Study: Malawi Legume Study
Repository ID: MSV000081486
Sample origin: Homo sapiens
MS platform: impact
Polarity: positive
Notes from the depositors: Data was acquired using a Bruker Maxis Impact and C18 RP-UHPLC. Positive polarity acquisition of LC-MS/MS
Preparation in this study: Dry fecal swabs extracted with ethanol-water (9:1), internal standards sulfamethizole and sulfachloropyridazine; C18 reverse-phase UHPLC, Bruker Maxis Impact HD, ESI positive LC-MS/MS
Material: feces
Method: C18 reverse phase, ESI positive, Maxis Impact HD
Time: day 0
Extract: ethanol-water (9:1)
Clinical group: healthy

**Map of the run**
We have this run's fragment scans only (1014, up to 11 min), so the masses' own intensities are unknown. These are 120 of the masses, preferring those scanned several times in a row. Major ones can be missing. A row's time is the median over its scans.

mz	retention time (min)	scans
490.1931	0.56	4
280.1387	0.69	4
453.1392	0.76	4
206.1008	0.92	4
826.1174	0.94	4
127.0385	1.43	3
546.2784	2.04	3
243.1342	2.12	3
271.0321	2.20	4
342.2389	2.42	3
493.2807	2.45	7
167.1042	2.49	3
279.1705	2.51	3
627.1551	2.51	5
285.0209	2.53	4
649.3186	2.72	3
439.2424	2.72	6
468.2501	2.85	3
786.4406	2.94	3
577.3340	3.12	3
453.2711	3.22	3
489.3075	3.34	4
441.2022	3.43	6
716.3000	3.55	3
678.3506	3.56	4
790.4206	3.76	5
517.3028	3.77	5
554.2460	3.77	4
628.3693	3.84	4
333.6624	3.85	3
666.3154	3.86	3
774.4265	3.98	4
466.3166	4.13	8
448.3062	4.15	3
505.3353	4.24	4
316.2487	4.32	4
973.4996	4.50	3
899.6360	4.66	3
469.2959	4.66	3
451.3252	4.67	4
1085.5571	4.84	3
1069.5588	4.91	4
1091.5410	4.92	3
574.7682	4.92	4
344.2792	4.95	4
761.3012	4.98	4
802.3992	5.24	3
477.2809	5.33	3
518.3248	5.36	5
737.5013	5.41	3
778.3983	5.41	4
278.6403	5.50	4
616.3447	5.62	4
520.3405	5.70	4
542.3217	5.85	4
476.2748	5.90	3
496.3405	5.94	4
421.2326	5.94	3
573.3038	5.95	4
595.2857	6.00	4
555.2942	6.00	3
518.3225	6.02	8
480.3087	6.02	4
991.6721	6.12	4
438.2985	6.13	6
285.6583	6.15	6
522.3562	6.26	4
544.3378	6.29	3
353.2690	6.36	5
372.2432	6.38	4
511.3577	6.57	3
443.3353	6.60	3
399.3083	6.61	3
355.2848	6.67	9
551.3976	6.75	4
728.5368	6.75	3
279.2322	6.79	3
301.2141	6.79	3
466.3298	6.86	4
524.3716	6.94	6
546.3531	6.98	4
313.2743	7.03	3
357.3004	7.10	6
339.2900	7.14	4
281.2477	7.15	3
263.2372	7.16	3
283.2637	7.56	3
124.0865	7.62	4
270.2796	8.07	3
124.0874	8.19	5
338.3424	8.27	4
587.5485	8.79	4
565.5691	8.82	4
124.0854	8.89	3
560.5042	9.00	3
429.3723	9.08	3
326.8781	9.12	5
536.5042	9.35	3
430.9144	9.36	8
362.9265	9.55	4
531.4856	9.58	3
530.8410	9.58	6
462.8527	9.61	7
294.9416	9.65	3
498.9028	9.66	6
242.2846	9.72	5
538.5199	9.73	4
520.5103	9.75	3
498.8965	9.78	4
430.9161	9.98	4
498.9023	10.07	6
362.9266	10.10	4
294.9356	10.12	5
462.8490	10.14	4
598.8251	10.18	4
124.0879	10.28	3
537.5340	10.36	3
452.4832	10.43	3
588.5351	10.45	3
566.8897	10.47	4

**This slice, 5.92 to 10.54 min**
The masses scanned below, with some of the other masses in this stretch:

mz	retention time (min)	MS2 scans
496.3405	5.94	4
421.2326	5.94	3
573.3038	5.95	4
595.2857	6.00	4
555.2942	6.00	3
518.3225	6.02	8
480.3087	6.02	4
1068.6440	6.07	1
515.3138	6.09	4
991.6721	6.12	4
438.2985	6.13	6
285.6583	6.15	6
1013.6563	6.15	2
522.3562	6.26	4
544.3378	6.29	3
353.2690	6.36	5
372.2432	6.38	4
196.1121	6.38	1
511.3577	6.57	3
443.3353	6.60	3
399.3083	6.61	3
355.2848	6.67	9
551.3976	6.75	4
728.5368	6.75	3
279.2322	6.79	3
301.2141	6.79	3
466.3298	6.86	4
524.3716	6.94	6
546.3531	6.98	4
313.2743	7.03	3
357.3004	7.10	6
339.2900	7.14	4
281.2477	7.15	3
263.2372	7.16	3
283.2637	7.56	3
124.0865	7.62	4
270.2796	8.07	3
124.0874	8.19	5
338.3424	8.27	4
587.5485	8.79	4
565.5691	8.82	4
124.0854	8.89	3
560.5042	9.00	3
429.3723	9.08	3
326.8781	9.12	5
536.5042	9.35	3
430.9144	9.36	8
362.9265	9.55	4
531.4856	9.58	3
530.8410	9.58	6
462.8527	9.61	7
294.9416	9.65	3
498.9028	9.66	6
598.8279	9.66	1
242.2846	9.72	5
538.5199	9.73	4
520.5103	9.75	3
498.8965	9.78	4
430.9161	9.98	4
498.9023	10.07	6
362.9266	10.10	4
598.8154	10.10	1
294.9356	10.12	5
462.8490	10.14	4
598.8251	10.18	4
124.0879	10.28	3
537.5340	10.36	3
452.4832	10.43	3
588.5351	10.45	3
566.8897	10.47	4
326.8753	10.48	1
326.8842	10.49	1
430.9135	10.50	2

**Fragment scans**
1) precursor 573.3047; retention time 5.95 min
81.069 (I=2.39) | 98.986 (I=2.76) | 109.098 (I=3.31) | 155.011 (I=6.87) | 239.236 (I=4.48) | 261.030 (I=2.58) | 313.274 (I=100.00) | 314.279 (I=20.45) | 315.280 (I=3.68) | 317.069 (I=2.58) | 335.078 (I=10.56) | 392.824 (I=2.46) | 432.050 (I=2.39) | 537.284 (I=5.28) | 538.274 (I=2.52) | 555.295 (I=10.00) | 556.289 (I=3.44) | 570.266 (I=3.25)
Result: Likely the lipid LPI 16:0 (C25H49O12P, [M+H]+). Confidence 0.71.
Assigned peaks:
m/z 155.011 C3H8O5P+
m/z 313.274 C19H37O3+
m/z 537.284 C25H46O10P+ (loss of 2 H2O)
m/z 555.295 C25H48O11P+ (loss of H2O)

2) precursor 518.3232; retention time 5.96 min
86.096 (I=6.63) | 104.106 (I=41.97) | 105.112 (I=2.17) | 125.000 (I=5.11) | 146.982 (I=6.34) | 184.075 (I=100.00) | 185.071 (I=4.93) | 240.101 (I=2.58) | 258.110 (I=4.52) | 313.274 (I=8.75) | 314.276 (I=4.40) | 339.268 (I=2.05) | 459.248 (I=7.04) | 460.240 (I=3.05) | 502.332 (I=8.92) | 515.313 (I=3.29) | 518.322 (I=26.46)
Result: Composition C26H49NO7P+; not identified further. A better scan would help confirm this.

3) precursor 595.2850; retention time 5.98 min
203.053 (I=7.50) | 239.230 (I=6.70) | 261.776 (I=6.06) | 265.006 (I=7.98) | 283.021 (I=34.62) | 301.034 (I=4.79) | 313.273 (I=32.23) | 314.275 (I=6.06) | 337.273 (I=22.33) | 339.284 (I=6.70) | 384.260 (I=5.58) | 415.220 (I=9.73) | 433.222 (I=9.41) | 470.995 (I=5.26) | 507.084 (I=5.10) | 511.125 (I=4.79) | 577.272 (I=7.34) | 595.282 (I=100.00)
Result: Elutes with scan 1, and together they fit one molecule, C25H49O12P, as [M+H]+ there and [M+Na]+ here. From this scan alone: Mass differences fit C6H12O6 to 415.220. Formula: undetermined. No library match.

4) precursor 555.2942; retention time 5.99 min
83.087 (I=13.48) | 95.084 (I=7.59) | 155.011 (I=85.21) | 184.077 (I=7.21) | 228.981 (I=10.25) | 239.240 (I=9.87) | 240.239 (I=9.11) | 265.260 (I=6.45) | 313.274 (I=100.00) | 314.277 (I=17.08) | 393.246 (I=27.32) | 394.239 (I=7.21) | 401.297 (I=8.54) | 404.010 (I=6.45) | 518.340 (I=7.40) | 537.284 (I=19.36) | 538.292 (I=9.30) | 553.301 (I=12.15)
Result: Comes out with scan 1, and together they fit one molecule, C25H49O12P, as [M+H]+ there and [M+H-H2O]+ here. So this ion is probably C25H48O11P+.
Assigned peaks:
m/z 155.011 C3H8O5P+
m/z 313.274 C19H37O3+
m/z 537.284 C25H46O10P+ (loss of H2O)

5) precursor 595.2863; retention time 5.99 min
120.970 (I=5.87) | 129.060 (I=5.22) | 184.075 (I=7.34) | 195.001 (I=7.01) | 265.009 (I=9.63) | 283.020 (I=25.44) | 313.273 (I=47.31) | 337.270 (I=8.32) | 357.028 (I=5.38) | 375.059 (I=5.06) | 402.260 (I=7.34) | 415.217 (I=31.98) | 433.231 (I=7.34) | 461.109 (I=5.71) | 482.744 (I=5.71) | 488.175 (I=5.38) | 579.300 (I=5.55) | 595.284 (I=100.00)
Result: Elutes with scan 1, and together they fit one molecule, C25H49O12P, as [M+H]+ there and [M+Na]+ here. Tentatively the lipid LPI 16:0 (C25H49O12P, [M+Na]+).

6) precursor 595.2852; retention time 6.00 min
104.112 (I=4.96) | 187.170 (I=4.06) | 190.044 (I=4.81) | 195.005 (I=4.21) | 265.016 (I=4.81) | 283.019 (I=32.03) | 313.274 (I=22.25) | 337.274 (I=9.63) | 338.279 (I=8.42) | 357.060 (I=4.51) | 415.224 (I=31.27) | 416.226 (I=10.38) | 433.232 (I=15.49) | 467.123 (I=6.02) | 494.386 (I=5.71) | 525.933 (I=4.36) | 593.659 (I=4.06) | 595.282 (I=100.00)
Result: Appears at about the same time as scan 1, and together they fit one molecule, C25H49O12P, as [M+H]+ there and [M+Na]+ here. From this scan alone: Mass differences fit C6H10O5 to 433.232. Formula: undetermined. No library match.

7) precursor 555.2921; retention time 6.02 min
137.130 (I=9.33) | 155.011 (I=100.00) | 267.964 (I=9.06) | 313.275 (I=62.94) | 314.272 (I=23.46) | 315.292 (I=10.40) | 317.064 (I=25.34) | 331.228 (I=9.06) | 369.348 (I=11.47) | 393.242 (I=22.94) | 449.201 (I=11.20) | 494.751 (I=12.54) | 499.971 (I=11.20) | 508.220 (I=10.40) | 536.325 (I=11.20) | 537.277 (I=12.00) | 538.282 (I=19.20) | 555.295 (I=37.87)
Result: Comes out with scan 1, and the two masses fit one molecule, C25H49O12P, as [M+H]+ there and [M+H-H2O]+ here. That would make the ion C25H48O11P+.

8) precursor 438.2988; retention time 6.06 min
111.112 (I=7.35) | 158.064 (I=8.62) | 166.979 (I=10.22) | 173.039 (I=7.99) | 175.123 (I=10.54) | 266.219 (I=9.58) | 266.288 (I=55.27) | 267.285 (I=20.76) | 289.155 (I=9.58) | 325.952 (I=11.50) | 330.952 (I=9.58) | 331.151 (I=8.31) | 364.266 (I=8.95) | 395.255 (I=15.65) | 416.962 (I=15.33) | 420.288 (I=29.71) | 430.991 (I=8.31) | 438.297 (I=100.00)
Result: Composition C21H45NO6P+; not identified further. A better scan would help confirm this.

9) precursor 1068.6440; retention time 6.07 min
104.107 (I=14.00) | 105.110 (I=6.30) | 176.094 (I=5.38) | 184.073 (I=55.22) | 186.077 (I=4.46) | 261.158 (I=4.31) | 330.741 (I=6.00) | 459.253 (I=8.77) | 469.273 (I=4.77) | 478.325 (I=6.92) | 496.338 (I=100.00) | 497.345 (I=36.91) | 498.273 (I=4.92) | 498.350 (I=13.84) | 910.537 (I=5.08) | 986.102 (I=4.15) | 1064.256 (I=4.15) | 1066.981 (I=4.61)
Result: Tentatively the lipid LPS 18:0 (C24H48NO9P, [2M+NH4]+). Another ion of the same compound would help confirm this. Confidence 0.59.
Assigned peaks:
m/z 104.107 C5H14NO+
m/z 184.073 C5H15NO4P+

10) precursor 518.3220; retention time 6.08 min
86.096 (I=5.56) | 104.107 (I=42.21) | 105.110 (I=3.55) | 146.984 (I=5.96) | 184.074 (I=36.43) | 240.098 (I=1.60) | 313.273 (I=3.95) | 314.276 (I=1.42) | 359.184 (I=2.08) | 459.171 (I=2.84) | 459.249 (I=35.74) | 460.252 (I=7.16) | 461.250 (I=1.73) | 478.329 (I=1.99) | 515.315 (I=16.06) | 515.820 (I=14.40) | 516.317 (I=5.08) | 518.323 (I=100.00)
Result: Tentatively the lipid LPC 16:0 (C24H50NO7P, [M+Na]+). Confidence 0.67.
Assigned peaks:
m/z 86.096 C5H12N+
m/z 104.107 C5H14NO+
m/z 146.984 C4H4O4P+
m/z 184.074 C5H15NO4P+
m/z 313.273 C19H37O3+
m/z 459.249 C21H41NaO7P+ (loss of C3H9N)

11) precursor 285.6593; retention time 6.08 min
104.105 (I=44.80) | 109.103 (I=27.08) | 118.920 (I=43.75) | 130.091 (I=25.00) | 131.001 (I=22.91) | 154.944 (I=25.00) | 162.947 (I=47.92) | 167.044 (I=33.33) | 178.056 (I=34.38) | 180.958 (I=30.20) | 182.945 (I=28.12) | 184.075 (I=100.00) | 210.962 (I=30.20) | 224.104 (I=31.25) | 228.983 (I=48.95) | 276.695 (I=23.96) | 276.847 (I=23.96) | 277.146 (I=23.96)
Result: Formula: undetermined. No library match.

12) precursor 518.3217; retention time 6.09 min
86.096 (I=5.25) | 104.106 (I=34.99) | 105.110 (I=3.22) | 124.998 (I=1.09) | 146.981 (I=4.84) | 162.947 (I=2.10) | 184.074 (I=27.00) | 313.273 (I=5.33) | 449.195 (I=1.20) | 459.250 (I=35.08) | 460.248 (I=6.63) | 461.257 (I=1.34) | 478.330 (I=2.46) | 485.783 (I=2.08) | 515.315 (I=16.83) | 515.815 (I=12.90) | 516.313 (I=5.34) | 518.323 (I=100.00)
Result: Tentatively the lipid LPC 16:0 (C24H50NO7P, [M+Na]+). Confidence 0.67.
Assigned peaks:
m/z 86.096 C5H12N+
m/z 104.106 C5H14NO+
m/z 146.981 C2H5NaO4P+
m/z 313.273 C19H37O3+
m/z 459.250 C21H41NaO7P+ (loss of C3H9N)
m/z 478.330 C24H49NO6P+ (loss of HNaO)
m/z 518.323 C24H50NNaO7P+ (precursor)

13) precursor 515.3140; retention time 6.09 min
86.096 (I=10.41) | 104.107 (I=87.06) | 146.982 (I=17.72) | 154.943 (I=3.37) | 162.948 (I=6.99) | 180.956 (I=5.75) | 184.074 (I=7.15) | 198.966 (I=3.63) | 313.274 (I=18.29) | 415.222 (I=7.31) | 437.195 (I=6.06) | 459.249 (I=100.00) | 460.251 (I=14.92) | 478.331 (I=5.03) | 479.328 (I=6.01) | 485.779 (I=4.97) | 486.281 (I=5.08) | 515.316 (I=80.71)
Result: Low-mass fragments fit 104.107 C5H14NO+, 86.096 C5H12N+. Possible markers: 104.107 (choline). Formula: undetermined. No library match.

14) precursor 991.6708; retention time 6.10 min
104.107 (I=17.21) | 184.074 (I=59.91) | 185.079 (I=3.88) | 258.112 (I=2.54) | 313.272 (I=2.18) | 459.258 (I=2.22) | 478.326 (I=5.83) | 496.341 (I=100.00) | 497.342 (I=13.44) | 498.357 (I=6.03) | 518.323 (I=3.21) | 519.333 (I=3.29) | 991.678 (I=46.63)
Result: Composition C48H101N2O14P2+; not identified further. Confidence 0.98.
Assigned peaks:
m/z 104.107 C5H14NO+
m/z 184.074 C5H15NO4P+
m/z 991.678 C48H101N2O14P2+ (precursor)

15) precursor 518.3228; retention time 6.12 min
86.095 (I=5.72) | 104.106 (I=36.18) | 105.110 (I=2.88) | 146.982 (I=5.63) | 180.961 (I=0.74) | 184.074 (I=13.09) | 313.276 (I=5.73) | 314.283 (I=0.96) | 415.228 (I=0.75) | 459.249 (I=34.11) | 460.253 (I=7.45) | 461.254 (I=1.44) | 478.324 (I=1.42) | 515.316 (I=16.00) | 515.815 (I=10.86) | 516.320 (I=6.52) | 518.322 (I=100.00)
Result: Tentatively the lipid LPC 16:0 (C24H50NO7P, [M+Na]+). Confidence 0.68.
Assigned peaks:
m/z 86.095 C5H12N+
m/z 104.106 C5H14NO+
m/z 146.982 C2H5NaO4P+
m/z 313.276 C22H35N+•
m/z 459.249 C21H41NaO7P+ (loss of C3H9N)
m/z 518.322 C24H50NNaO7P+ (precursor)

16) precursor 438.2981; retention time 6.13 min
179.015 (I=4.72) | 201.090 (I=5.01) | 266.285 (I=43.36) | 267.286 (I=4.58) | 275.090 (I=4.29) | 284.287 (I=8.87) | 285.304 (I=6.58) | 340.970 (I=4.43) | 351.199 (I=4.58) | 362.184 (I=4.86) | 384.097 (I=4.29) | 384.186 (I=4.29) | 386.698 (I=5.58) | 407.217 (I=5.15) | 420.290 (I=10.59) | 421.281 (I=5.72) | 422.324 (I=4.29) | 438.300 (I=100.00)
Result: Best ion formula, uncertain: C21H45NO6P+.

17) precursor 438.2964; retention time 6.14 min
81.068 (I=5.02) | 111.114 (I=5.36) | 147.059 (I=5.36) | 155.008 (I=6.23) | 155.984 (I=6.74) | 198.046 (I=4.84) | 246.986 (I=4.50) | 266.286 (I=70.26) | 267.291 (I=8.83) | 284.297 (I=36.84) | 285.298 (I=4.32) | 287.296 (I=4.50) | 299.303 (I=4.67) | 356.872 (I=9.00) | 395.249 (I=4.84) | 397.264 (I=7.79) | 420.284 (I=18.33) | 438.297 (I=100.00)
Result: Composition C21H45NO6P+; not identified further. A better scan would help confirm this.

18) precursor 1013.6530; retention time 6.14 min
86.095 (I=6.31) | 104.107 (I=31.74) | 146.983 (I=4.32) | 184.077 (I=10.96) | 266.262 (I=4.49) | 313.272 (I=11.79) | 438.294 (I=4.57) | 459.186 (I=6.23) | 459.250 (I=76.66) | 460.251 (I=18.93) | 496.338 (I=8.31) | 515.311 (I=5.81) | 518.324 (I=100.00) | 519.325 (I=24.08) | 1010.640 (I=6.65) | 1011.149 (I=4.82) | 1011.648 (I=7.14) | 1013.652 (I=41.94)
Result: Composition C48H100N2NaO14P2+; not identified further. Confidence 0.99. Likely class: Glycerophospholipids.
Assigned peaks:
m/z 104.107 C5H14NO+
m/z 184.077 C12H10NO+

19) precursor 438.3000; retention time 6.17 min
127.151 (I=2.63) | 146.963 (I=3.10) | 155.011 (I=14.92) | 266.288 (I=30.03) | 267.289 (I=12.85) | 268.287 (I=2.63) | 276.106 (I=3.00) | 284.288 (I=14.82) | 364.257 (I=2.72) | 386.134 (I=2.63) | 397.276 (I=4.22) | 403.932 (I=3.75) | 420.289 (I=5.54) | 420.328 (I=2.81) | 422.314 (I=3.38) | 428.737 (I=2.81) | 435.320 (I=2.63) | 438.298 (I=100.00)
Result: Composition C21H45NO6P+; not identified further. A better scan would help confirm this.

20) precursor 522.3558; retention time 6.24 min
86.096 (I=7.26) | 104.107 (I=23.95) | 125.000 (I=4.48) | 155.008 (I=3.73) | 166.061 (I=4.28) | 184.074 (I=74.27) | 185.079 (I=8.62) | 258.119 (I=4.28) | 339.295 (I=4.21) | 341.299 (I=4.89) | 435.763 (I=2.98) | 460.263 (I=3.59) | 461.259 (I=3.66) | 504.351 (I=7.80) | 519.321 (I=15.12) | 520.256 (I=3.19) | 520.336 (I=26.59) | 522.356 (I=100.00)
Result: [M+H]+ of LPC 18:1, C26H52NO7P (rule-based lipid annotation).
Assigned peaks:
m/z 86.096 C5H12N+
m/z 104.107 C5H14NO+
m/z 125.000 C2H6O4P+
m/z 522.356 C26H53NO7P+ (precursor)

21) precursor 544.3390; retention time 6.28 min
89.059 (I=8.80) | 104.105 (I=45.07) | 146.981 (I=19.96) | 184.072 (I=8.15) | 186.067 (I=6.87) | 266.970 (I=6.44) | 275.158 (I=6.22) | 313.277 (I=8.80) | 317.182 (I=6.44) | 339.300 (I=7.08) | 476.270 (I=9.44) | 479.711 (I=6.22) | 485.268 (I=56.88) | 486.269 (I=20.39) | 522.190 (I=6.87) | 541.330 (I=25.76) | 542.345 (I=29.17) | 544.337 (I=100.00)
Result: Comes out with scan 20, and the two masses fit one molecule, C26H52NO7P, as [M+H]+ there and [M+Na]+ here. The ion is then C26H52NNaO7P+.

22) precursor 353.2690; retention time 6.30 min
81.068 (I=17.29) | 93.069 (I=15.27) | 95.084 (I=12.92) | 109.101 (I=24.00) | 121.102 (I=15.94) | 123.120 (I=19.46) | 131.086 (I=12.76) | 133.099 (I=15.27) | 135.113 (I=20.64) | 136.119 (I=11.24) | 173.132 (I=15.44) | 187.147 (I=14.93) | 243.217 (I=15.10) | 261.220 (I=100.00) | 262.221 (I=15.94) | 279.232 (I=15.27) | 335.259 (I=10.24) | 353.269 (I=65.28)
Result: Tentatively the lipid MG 18:3 (C21H36O4, [M+H]+). Confidence 0.56.
Assigned peaks:
m/z 93.069 C7H9+
m/z 109.101 C8H13+
m/z 121.102 C9H13+
m/z 131.086 C10H11+
m/z 173.132 C13H17+
m/z 261.220 C18H29O+ (loss of C3H8O3)
m/z 279.232 C18H31O2+ (loss of C3H6O2)
m/z 335.259 C21H35O3+ (loss of H2O)

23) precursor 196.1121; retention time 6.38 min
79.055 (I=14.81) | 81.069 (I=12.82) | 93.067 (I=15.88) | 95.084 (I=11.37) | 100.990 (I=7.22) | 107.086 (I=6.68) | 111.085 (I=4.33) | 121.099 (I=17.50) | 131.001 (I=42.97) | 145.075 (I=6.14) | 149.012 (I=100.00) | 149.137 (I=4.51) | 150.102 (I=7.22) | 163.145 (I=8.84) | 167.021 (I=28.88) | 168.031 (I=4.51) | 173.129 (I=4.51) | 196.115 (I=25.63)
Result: Best ion formula, uncertain: C14H14N+. May be an in-source fragment. Some main peaks are unassigned, so the spectrum may be mixed.

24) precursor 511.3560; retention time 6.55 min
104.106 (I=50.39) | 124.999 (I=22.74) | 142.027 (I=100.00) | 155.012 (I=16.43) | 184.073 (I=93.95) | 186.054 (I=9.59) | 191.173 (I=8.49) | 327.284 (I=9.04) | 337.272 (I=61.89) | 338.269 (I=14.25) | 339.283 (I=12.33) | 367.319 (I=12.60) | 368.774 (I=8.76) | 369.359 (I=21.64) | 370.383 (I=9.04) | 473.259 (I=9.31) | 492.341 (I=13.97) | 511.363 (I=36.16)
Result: Formula: undetermined. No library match.

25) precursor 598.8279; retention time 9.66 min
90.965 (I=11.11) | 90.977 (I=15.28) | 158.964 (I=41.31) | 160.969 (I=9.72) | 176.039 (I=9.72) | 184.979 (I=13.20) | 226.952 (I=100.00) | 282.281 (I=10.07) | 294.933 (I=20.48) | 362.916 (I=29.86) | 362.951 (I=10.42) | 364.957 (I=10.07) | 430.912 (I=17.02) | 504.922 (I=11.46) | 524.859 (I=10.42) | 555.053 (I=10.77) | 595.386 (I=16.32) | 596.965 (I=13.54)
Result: Likely inorganic or metal-containing ion. Confidence 0.65.

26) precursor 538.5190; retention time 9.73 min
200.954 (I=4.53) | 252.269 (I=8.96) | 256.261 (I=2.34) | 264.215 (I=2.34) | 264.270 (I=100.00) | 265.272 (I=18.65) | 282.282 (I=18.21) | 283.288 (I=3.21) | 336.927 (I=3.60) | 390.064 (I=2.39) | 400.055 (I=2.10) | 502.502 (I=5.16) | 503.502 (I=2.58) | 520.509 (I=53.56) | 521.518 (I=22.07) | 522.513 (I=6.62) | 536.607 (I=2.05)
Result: Cer 18:1;O2/16:0, C34H67NO3, [M+H]+ (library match).
Assigned peaks:
m/z 252.269 C17H34N+
m/z 264.270 C18H34N+
m/z 520.509 C34H66NO2+ (loss of H2O)

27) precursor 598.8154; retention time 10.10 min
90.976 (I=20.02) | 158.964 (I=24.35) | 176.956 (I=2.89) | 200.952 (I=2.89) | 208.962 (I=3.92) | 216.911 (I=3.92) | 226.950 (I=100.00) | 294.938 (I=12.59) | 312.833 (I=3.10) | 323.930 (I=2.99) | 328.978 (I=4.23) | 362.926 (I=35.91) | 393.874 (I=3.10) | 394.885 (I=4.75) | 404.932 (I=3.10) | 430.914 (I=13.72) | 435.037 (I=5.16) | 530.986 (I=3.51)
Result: Likely inorganic or metal-containing ion. Confidence 0.65.

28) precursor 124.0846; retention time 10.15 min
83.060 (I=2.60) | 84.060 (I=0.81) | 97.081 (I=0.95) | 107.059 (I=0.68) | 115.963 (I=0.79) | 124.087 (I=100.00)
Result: Best ion formula, uncertain: C6H10N3+.

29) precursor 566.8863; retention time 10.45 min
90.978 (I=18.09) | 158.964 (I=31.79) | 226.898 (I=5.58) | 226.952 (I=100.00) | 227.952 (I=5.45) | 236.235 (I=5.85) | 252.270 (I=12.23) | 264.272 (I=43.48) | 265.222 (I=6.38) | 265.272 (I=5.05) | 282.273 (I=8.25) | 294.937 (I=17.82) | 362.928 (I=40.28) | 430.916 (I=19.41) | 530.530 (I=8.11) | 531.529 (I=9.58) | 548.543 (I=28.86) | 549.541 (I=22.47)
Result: Likely salt cluster ion. Confidence 0.65.

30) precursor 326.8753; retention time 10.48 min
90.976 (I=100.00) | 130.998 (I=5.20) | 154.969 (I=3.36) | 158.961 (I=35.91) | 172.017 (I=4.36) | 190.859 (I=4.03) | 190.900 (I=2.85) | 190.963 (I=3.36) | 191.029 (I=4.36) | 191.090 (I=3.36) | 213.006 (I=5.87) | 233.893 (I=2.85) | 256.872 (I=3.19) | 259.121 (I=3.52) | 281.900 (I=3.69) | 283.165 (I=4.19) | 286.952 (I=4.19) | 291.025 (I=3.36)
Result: Likely salt cluster ion: C2H6O6Cl2Na4K+. Confidence 0.97.

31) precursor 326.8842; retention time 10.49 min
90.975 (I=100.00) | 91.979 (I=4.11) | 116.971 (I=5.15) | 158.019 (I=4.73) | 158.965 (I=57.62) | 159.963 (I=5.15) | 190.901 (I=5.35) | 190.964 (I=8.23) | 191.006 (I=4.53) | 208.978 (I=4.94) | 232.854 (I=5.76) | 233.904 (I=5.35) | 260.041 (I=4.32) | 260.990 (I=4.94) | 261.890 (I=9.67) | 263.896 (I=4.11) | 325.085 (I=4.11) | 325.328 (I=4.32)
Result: Likely inorganic or metal-containing ion. Confidence 0.80.

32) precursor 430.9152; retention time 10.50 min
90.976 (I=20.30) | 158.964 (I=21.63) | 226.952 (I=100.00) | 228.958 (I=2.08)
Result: Likely salt cluster ion. Confidence 0.80.

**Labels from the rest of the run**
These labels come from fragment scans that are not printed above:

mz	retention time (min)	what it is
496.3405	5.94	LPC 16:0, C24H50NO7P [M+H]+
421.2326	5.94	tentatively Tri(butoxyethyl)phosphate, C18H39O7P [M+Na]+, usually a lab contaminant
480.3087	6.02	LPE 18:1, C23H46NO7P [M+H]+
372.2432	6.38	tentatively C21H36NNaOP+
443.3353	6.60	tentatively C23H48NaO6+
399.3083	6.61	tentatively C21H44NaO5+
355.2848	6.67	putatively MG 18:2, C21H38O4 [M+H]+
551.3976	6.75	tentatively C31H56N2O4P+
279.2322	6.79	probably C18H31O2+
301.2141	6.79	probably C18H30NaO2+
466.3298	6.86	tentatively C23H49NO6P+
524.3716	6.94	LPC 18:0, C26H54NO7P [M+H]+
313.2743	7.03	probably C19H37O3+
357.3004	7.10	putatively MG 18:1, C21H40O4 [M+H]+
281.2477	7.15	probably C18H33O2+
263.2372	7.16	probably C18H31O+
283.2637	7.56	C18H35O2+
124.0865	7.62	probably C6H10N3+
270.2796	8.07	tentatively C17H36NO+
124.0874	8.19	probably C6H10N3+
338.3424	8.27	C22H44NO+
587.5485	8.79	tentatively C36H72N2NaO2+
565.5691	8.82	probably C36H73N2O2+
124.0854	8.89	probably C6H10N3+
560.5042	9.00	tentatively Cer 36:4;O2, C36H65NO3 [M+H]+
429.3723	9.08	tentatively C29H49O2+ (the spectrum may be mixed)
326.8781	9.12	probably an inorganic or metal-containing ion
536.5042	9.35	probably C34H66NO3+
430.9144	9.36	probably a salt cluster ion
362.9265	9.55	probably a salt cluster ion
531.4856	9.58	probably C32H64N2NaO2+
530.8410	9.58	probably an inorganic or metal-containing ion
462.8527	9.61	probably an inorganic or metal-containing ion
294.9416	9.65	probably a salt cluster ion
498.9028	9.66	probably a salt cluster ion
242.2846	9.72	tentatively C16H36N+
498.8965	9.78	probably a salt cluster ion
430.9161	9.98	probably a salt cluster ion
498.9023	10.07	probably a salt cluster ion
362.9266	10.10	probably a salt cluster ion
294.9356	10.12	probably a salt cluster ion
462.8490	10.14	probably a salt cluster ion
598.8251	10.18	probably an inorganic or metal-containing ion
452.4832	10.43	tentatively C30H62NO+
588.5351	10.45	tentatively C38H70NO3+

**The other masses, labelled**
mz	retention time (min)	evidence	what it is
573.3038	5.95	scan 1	likely LPI 16:0, C25H49O12P [M+H]+
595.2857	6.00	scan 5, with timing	probably [M+Na]+ of the molecule that gives 573.3038 (likely LPI 16:0)
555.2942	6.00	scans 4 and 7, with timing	probably [M+H-H2O]+ of the molecule that gives 573.3038 (likely LPI 16:0)
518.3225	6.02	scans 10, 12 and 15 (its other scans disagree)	tentatively LPC 16:0, C24H50NO7P [M+Na]+
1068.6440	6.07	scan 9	tentatively LPS 18:0, C24H48NO9P [2M+NH4]+
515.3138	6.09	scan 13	unlabelled
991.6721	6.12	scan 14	C48H101N2O14P2+
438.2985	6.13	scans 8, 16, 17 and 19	probably C21H45NO6P+
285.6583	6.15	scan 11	unlabelled
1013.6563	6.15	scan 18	C48H100N2NaO14P2+
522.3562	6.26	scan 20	LPC 18:1, C26H52NO7P [M+H]+
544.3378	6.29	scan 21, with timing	probably [M+Na]+ of the molecule that gives 522.3562 (LPC 18:1)
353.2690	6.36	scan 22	tentatively MG 18:3, C21H36O4 [M+H]+
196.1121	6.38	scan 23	tentatively C14H14N+ (the spectrum may be mixed)
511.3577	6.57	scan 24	unlabelled
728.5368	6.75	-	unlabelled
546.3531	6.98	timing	probably [M+Na]+ of the molecule that gives 524.3716 (LPC 18:0)
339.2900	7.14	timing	probably [M+H-H2O]+ of the molecule that gives 357.3004 (putatively MG 18:1)
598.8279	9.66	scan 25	probably an inorganic or metal-containing ion
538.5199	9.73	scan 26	putatively Cer 18:1;O2/16:0, C34H67NO3 [M+H]+
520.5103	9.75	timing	probably [M+H-H2O]+ of the molecule that gives 538.5199 (putatively Cer 18:1;O2/16:0)
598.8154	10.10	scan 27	probably an inorganic or metal-containing ion
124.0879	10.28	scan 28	tentatively C6H10N3+
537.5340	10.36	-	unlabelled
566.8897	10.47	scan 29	probably a salt cluster ion
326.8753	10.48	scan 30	probably a salt cluster ion
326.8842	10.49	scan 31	probably an inorganic or metal-containing ion
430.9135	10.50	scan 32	probably a salt cluster ion

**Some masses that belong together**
- At 5.95 min, 3 masses probably come from one molecule, likely LPI 16:0 (C25H49O12P): 573.3038 [M+H]+, 595.2857 [M+Na]+ and 555.2942 [M+H-H2O]+.
- At 6.26 min, 2 masses probably come from one molecule, LPC 18:1 (C26H52NO7P): 522.3562 [M+H]+ and 544.3378 [M+Na]+.
- At 6.94 min, 2 masses probably come from one molecule, LPC 18:0 (C26H54NO7P): 524.3716 [M+H]+ and 546.3531 [M+Na]+.
- At 7.10 min, 2 masses probably come from one molecule, putatively MG 18:1 (C21H40O4): 357.3004 [M+H]+ and 339.2900 [M+H-H2O]+.
- At 9.73 min, 2 masses probably come from one molecule, putatively Cer 18:1;O2/16:0 (C34H67NO3): 538.5199 [M+H]+ and 520.5103 [M+H-H2O]+.